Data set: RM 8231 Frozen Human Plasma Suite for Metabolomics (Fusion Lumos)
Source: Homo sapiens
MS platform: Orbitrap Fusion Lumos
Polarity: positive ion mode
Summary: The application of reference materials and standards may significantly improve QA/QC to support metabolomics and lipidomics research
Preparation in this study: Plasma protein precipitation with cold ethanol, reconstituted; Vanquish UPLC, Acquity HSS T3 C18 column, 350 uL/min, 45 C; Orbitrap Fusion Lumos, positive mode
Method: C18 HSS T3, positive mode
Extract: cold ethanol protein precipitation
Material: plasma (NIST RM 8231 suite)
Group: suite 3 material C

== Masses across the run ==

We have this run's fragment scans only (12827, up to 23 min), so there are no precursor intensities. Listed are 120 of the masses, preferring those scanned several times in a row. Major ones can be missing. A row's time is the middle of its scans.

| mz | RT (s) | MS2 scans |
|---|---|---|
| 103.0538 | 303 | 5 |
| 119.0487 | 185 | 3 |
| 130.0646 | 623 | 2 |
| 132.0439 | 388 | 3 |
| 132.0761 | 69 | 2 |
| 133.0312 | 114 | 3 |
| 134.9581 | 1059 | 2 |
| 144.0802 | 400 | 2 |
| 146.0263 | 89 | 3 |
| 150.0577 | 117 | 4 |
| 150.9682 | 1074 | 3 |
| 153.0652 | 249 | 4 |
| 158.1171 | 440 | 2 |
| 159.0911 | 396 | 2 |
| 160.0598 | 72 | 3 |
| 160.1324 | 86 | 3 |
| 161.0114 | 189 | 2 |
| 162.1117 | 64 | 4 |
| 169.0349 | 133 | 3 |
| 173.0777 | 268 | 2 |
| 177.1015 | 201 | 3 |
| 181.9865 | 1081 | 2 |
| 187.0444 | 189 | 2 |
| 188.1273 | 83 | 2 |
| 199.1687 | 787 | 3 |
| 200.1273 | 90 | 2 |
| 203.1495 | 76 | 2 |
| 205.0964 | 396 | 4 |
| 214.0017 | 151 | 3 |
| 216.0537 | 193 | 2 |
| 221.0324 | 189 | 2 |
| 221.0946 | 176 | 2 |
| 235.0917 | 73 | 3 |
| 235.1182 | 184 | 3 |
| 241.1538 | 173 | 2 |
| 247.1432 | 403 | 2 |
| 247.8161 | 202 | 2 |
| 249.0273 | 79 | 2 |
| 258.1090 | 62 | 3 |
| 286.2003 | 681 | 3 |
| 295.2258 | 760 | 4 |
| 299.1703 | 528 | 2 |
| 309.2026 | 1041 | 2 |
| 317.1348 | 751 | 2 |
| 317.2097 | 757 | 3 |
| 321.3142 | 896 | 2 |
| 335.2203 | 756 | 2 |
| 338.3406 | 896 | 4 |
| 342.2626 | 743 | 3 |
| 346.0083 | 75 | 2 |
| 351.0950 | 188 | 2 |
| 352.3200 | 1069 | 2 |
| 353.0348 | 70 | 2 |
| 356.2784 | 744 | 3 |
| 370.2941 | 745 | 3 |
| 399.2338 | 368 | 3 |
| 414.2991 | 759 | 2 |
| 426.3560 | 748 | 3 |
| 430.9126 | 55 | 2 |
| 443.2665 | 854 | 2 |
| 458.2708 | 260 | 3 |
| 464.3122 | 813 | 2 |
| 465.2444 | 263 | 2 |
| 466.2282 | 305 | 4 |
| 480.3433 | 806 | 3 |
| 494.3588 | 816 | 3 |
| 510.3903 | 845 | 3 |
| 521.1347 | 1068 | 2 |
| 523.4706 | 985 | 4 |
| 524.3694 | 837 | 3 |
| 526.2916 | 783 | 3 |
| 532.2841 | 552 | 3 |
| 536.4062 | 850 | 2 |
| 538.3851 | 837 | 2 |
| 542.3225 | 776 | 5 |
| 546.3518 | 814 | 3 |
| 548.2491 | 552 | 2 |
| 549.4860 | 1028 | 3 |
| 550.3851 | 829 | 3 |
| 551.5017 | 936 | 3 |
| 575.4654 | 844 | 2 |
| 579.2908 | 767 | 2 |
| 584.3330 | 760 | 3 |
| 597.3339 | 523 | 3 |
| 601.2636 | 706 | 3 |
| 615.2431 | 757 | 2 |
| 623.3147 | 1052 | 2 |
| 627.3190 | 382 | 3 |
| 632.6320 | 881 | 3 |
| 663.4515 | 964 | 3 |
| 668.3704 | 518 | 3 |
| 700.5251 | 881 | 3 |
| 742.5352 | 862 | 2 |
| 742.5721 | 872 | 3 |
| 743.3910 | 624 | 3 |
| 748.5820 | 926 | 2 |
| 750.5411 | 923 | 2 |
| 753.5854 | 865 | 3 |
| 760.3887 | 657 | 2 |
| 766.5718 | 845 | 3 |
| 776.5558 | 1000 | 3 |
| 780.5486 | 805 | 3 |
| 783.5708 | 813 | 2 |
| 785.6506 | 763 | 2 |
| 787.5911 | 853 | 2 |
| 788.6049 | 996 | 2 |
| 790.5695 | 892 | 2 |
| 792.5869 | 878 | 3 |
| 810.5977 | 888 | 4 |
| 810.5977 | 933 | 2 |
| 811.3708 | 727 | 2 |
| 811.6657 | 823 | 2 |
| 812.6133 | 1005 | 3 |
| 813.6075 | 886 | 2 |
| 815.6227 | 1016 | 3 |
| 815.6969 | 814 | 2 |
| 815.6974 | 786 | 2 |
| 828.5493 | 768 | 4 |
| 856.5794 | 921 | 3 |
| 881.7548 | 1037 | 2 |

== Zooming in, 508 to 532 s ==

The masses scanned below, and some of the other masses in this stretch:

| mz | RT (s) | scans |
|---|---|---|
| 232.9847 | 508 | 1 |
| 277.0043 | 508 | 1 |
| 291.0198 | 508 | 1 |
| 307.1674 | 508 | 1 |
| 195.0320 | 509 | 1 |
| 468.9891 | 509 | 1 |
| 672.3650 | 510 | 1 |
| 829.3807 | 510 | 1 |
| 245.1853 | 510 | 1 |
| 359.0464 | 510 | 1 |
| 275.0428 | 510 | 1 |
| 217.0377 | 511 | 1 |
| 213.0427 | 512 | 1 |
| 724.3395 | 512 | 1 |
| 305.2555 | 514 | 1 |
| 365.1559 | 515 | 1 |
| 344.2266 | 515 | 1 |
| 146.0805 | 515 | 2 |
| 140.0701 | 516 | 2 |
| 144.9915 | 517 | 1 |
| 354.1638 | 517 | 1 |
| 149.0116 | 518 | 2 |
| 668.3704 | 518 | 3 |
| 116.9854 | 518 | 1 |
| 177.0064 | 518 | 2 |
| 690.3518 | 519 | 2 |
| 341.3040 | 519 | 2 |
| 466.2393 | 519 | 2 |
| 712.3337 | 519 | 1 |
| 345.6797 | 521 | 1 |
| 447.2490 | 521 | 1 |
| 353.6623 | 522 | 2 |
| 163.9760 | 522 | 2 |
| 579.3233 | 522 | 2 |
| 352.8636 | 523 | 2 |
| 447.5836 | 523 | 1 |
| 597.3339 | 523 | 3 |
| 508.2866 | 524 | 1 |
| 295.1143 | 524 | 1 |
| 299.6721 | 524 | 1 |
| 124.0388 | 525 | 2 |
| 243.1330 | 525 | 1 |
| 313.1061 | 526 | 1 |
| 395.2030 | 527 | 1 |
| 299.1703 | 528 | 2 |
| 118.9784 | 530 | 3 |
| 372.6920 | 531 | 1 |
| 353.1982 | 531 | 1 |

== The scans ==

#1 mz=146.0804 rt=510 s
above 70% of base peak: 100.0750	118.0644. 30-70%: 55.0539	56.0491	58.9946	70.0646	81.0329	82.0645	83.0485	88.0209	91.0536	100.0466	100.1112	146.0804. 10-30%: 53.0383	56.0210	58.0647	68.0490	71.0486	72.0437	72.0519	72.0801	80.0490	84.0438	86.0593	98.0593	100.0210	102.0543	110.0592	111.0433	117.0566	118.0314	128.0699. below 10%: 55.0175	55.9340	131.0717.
Tentative composition C6H12NO3+. (p = 0.51).
Peak assignments:
- 53.0383 C4H5+ (C2H7NO3 lost)
- 55.0175 C3H3O+ (C3H9NO2 lost)
- 55.0539 C4H7+ (C2H5NO3 lost)
- 56.0491 C3H6N+ (C3H6O3 lost)
- 58.0647 C3H8N+ (C3H4O3 lost)
- 68.0490 C4H6N+ (C2H6O3 lost)
- 70.0646 C4H8N+ (C2H4O3 lost)
- 71.0486 C4H7O+ (C2H5NO2 lost)
- 72.0437 C3H6NO+ (C3H6O2 lost)
- 72.0801 C4H10N+ (C2H2O3 lost)
- 80.0490 C5H6N+
- 81.0329 C5H5O+
- 82.0645 C5H8N+ (CH2O2 + H2O lost)
- 83.0485 C5H7O+ (CH5NO2 lost)
- 84.0438 C4H6NO+ (C2H6O2 lost)
- 86.0593 C4H8NO+ (C2H4O2 lost)
- 98.0593 C5H8NO+ (CH4O2 lost)
- 100.0750 C5H10NO+ (CH2O2 lost)
- 102.0543 C4H8NO2+ (C2H4O lost)
- 110.0592 C6H8NO+ (2 H2O lost)
- 111.0433 C6H7O2+ (H2O + NH3 lost)
- 128.0699 C6H10NO2+ (H2O lost)
- 146.0804 C6H12NO3+ (precursor)

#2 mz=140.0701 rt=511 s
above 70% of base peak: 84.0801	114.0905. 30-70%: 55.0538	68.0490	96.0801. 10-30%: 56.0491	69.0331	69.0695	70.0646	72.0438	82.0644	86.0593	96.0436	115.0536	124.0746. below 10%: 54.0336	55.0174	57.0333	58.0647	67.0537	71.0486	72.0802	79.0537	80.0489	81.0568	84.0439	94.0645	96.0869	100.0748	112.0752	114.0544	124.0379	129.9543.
Composition C7H10NO2+; not identified further. (p = 1.00).
Peak assignments:
- 54.0336 C3H4N+ (C4H6O2 lost)
- 55.0174 C3H3O+ (C4H7NO lost)
- 55.0538 C4H7+ (C3H3NO2 lost)
- 56.0491 C3H6N+ (C4H4O2 lost)
- 57.0333 C3H5O+ (C4H5NO lost)
- 58.0647 C3H8N+ (C4H2O2 lost)
- 67.0537 C5H7+ (C2H3NO2 lost)
- 68.0490 C4H6N+ (C3H4O2 lost)
- 69.0331 C4H5O+ (C3H5NO lost)
- 69.0695 C5H9+ (C2HNO2 lost)
- 70.0646 C4H8N+ (C3H2O2 lost)
- 71.0486 C4H7O+ (C3H3NO lost)
- 72.0438 C3H6NO+ (C4H4O lost)
- 79.0537 C6H7+ (CH3NO2 lost)
- 80.0489 C5H6N+ (C2H4O2 lost)
- 82.0644 C5H8N+ (C2H2O2 lost)
- 84.0439 C4H6NO+ (C3H4O lost)
- 84.0801 C5H10N+ (C2O2 lost)
- 86.0593 C4H8NO+ (C3H2O lost)
- 94.0645 C6H8N+ (CH2O2 lost)
- 96.0436 C5H6NO+ (C2H4O lost)
- 96.0801 C6H10N+ (CO2 lost)
- 112.0752 C6H10NO+ (CO lost)
- 114.0544 C5H8NO2+ (C2H2 lost)
- 124.0379 C6H6NO2+ (CH4 lost)

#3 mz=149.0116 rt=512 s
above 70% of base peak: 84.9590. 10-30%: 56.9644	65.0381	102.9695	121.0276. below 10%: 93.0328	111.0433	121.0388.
Mass differences fit C2H6O to 102.9695. No formula scored well. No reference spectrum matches.

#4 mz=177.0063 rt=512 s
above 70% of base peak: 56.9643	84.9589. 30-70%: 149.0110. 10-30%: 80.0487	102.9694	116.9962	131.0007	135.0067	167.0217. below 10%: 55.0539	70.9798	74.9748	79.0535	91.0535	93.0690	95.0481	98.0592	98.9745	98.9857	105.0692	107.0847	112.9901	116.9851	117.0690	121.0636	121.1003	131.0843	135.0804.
Reads as calcium adduct ion (CaC4H9O5+). (p = 0.90)

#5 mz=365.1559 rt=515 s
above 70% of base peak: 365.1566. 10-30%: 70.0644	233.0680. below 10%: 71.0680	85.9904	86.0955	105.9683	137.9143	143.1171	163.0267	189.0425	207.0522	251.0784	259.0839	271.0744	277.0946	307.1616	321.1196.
Fragments with one fitting formula: 143.1171 C7H15N2O+, 86.0955 C5H12N+, 70.0644 C4H8N+. Commonly read as 86.0955 (leucine or isoleucine immonium), 70.0644 (proline immonium), though other structures fit. Formula candidates: C15H21N6O5+ 0.09. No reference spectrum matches.

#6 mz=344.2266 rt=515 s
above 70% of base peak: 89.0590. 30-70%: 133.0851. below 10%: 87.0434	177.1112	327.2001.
Best structure, with high confidence: heptaethylene glycol, OCCOCCOCCOCCOCCOCCOCCO (C14H30O8, [M+NH4]+). (p = 0.95). Likely class: Organooxygen compounds.
Peak assignments:
- 89.0590 C4H9O2+ from *CCOCCO
- 133.0851 C6H13O3+ from *CCOCCOCCO
- 177.1112 C8H17O4+ from *CCOCCOCCOCCO
- 327.2001 C14H31O8+ (NH3 lost)
Possible structures for C14H30O8 [M+NH4]+ (probability):
- 0.95 heptaethylene glycol, OCCOCCOCCOCCOCCOCCOCCO
- 0.05 none of these

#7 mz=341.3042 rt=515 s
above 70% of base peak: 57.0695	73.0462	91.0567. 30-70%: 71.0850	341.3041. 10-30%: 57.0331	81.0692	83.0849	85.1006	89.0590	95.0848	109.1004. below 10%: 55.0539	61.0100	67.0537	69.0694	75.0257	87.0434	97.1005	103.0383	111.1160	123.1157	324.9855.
Composition C21H41O3+; not identified further. (p = 1.00). Likely class: Glycerolipids.
Peak assignments:
- 55.0539 C4H7+
- 57.0331 C3H5O+
- 57.0695 C4H9+
- 67.0537 C5H7+
- 69.0694 C5H9+
- 71.0850 C5H11+
- 81.0692 C6H9+
- 83.0849 C6H11+
- 85.1006 C6H13+
- 87.0434 C4H7O2+
- 95.0848 C7H11+
- 97.1005 C7H13+
- 103.0383 C4H7O3+
- 109.1004 C8H13+
- 123.1157 C9H15+
- 341.3041 C21H41O3+ (precursor)

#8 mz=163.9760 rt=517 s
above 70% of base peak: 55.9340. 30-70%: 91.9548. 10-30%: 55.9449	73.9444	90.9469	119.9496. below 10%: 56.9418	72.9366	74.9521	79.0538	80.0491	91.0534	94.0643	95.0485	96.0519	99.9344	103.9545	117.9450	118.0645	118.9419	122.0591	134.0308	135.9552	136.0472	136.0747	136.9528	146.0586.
Likely inorganic or metal-containing ion. (p = 0.80)

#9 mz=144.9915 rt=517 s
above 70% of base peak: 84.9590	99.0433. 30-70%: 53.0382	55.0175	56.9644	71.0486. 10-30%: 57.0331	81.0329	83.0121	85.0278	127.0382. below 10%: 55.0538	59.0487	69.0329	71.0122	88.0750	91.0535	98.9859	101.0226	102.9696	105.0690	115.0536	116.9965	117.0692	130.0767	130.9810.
Fragments with one fitting formula: 83.0121 C4H3O2+, 71.0122 C3H3O2+. No formula scored well. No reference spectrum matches.

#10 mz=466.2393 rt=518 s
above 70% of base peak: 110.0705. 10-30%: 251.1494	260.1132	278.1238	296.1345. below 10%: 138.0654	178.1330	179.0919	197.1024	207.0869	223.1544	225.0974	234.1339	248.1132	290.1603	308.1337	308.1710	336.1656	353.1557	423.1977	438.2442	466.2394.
Ion C20H32N7O6+, likely [M+H]+ of C20H31N7O6; structure open. (p = 0.95). Likely class: Carboxylic acids and derivatives.
Peak assignments:
- 110.0705 C5H8N3+
- 138.0654 C6H8N3O+
- 178.1330 C10H16N3+
- 197.1024 C8H13N4O2+
- 223.1544 C11H19N4O+
- 225.0974 C9H13N4O3+
- 234.1339 C11H16N5O+
- 248.1132 C11H14N5O2+
- 251.1494 C12H19N4O2+
- 260.1132 C12H14N5O2+
- 296.1345 C14H20N2O5+•
- 438.2442 C19H32N7O5+ (CO lost)
- 466.2394 C20H32N7O6+ (precursor)

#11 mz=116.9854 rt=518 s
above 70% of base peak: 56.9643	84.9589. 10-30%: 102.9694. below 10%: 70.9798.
Likely inorganic or metal-containing ion. (p = 0.80)

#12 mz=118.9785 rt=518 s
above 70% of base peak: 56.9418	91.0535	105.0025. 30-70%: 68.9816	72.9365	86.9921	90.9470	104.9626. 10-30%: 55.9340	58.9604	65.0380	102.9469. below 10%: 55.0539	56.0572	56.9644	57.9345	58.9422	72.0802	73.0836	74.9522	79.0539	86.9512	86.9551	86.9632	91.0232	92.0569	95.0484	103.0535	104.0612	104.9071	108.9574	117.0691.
Reads as iron adduct ion (FeC2H7O2+). (p = 0.97)

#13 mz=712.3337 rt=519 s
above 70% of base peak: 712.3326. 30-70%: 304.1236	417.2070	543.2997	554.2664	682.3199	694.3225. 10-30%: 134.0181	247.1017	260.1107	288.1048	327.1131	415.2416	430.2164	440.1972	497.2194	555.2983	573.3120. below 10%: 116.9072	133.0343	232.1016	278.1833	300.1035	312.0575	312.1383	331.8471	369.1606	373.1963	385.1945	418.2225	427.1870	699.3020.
Mass differences fit H2O to 694.3225, CH2O to 682.3199. No formula scored well. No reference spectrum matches.

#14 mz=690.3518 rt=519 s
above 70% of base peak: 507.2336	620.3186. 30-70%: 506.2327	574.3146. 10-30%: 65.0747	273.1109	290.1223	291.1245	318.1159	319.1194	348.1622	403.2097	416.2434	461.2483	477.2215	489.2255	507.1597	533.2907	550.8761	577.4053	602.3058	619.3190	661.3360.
Ion C29H49N9NaO9+, likely [M+Na]+ of C29H49N9O9; structure open. (p = 0.89). Likely class: Polypeptides. This ion alone may not settle the call.
Peak assignments:
- 416.2434 C13H34N7O8+

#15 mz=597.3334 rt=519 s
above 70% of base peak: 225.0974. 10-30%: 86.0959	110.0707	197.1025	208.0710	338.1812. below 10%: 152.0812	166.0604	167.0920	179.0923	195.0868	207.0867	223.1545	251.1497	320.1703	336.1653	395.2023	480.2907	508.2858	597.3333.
Ion C26H45N8O8+, likely [M+H]+ of C26H44N8O8; structure open. (p = 0.92). Likely class: Polypeptides.
Peak assignments:
- 86.0959 C5H12N+
- 110.0707 C5H8N3+
- 152.0812 C7H10N3O+
- 166.0604 C7H8N3O2+
- 167.0920 C7H11N4O+
- 179.0923 C8H11N4O+
- 195.0868 C8H11N4O2+
- 197.1025 C8H13N4O2+
- 207.0867 C9H11N4O2+
- 208.0710 C9H10N3O3+
- 225.0974 C9H13N4O3+
- 320.1703 C15H22N5O3+
- 338.1812 C17H26N2O5+•
- 597.3333 C26H45N8O8+ (precursor)

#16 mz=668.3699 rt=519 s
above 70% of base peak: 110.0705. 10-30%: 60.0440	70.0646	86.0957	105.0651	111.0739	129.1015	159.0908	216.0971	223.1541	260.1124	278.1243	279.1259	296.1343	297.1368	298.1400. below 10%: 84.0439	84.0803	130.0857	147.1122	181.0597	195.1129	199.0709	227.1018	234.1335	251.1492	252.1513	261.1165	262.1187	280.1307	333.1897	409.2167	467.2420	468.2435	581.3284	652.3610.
Appears at about the same time as scan 14, and together they fit one molecule, C29H49N9O9, as [M+Na]+ there and [M+H]+ here. So this ion is probably C29H50N9O9+.
Peak assignments:
- 60.0440 C2H6NO+
- 70.0646 C4H8N+
- 84.0439 C4H6NO+
- 84.0803 C5H10N+
- 86.0957 C5H12N+
- 105.0651 C3H9N2O2+
- 110.0705 C5H8N3+
- 129.1015 C6H13N2O+
- 130.0857 C6H12NO2+
- 147.1122 C6H15N2O2+
- 159.0908 C10H11N2+
- 181.0597 C8H9N2O3+
- 223.1541 C11H19N4O+
- 234.1335 C11H16N5O+
- 251.1492 C12H19N4O2+
- 260.1124 C12H14N5O2+
- 278.1243 C14H18N2O4+•
- 280.1307 C18H18NO2+
- 297.1368 C21H17N2+
- 333.1897 C17H25N4O3+
- 409.2167 C18H29N6O5+
- 467.2420 C17H35N6O9+

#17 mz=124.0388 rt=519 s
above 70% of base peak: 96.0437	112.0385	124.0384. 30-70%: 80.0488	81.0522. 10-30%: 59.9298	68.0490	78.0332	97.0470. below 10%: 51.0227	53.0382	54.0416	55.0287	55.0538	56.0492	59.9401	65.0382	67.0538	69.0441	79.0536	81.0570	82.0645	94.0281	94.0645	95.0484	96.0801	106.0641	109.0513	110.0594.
Ion C6H6NO2+, likely [M+H]+ of C6H5NO2; structure open. (p = 0.80).
Peak assignments:
- 53.0382 C4H5+ (C2HNO2 lost)
- 68.0490 C4H6N+ (C2O2 lost)
- 78.0332 C5H4N+ (CH2O2 lost)
- 80.0488 C5H6N+ (CO2 lost)
- 96.0437 C5H6NO+ (CO lost)
- 124.0384 C6H6NO2+ (precursor)

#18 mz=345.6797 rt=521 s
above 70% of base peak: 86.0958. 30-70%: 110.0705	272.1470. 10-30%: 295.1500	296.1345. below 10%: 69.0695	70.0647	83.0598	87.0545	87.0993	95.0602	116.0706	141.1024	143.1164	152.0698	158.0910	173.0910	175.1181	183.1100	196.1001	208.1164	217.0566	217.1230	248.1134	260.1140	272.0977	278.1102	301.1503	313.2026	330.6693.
Fragments with one fitting formula: 110.0705 C5H8N3+, 86.0958 C5H12N+, 83.0598 C4H7N2+, 70.0647 C4H8N+. Commonly read as 110.0705 (histidine immonium), 86.0958 (leucine or isoleucine immonium), though other structures fit. No formula scored well. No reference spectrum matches.

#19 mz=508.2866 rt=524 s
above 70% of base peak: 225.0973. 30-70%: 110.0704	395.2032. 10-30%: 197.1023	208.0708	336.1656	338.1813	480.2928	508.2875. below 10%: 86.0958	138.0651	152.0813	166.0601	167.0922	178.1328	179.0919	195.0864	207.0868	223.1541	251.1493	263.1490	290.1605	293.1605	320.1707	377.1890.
Ion C23H38N7O6+, likely [M+H]+ of C23H37N7O6; structure open. (p = 0.95).
Peak assignments:
- 86.0958 C5H12N+
- 110.0704 C5H8N3+
- 138.0651 C6H8N3O+
- 152.0813 C7H10N3O+
- 166.0601 C7H8N3O2+
- 167.0922 C7H11N4O+
- 178.1328 C10H16N3+
- 179.0919 C8H11N4O+
- 195.0864 C8H11N4O2+
- 197.1023 C8H13N4O2+
- 207.0868 C9H11N4O2+
- 208.0708 C9H10N3O3+
- 223.1541 C11H19N4O+
- 225.0973 C9H13N4O3+
- 251.1493 C12H19N4O2+
- 263.1490 C13H19N4O2+
- 336.1656 C17H24N2O5+•
- 338.1813 C17H26N2O5+•
- 508.2875 C23H38N7O6+ (precursor)

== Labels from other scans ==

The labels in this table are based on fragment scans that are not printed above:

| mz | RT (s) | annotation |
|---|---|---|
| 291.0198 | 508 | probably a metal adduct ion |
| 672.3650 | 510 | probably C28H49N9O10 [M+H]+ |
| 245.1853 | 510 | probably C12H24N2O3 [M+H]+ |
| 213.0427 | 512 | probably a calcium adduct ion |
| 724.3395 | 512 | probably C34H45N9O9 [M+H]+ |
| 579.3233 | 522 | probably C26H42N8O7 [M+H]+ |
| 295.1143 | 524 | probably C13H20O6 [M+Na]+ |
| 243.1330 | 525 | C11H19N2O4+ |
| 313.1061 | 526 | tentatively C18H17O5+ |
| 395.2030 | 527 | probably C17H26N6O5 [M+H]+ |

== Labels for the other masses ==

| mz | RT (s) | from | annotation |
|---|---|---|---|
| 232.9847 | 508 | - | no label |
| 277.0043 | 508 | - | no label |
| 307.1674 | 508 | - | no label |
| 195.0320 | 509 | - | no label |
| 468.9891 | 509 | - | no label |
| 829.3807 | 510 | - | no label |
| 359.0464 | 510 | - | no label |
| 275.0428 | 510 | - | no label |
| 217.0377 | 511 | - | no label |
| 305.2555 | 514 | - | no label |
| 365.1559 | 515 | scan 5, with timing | probably [M+K]+ of the molecule that gives 344.2266 (heptaethylene glycol), usually a lab contaminant |
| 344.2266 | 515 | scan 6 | heptaethylene glycol, C14H30O8 [M+NH4]+, usually a lab contaminant |
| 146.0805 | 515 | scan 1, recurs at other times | tentatively C6H12NO3+ (perhaps background, or a peak's tail) |
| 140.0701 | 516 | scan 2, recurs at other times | C7H10NO2+ (perhaps background, or a peak's tail) |
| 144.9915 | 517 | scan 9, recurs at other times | no label (perhaps background, or a peak's tail) |
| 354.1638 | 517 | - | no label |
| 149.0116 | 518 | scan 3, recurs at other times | no label (perhaps background, or a peak's tail) |
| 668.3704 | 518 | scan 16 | probably C29H49N9O9 [M+H]+ |
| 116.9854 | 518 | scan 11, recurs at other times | probably an inorganic or metal-containing ion (perhaps background, or a peak's tail) |
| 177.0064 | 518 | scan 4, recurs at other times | probably a calcium adduct ion (perhaps background, or a peak's tail) |
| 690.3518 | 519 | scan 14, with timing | probably [M+Na]+ of the molecule that gives 668.3704 (C29H49N9O9) |
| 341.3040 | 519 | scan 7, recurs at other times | C21H41O3+ (perhaps background, or a peak's tail) |
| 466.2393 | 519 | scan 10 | probably C20H31N7O6 [M+H]+ |
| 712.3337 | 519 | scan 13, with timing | probably [M+2Na-H]+ of the molecule that gives 668.3704 (C29H49N9O9) |
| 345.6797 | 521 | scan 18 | no label |
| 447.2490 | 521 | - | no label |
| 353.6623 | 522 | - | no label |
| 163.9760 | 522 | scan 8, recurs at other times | probably an inorganic or metal-containing ion (perhaps background, or a peak's tail) |
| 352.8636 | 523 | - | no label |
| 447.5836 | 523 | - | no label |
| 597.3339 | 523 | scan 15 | probably C26H44N8O8 [M+H]+ |
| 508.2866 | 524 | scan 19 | probably C23H37N7O6 [M+H]+ |
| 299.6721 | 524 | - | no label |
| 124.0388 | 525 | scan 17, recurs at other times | probably C6H5NO2 [M+H]+ (perhaps background, or a peak's tail) |
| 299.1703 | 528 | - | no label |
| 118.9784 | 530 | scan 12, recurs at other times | probably an iron adduct ion (perhaps background, or a peak's tail) |
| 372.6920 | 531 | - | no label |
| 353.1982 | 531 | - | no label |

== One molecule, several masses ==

- At 515 s, 2 masses probably come from one molecule, heptaethylene glycol (C14H30O8), usually a lab contaminant: 344.2266 [M+NH4]+ and 365.1559 [M+K]+.
- At 518 s, 3 masses probably come from one molecule, C29H49N9O9: 668.3704 [M+H]+, 690.3518 [M+Na]+ and 712.3337 [M+2Na-H]+.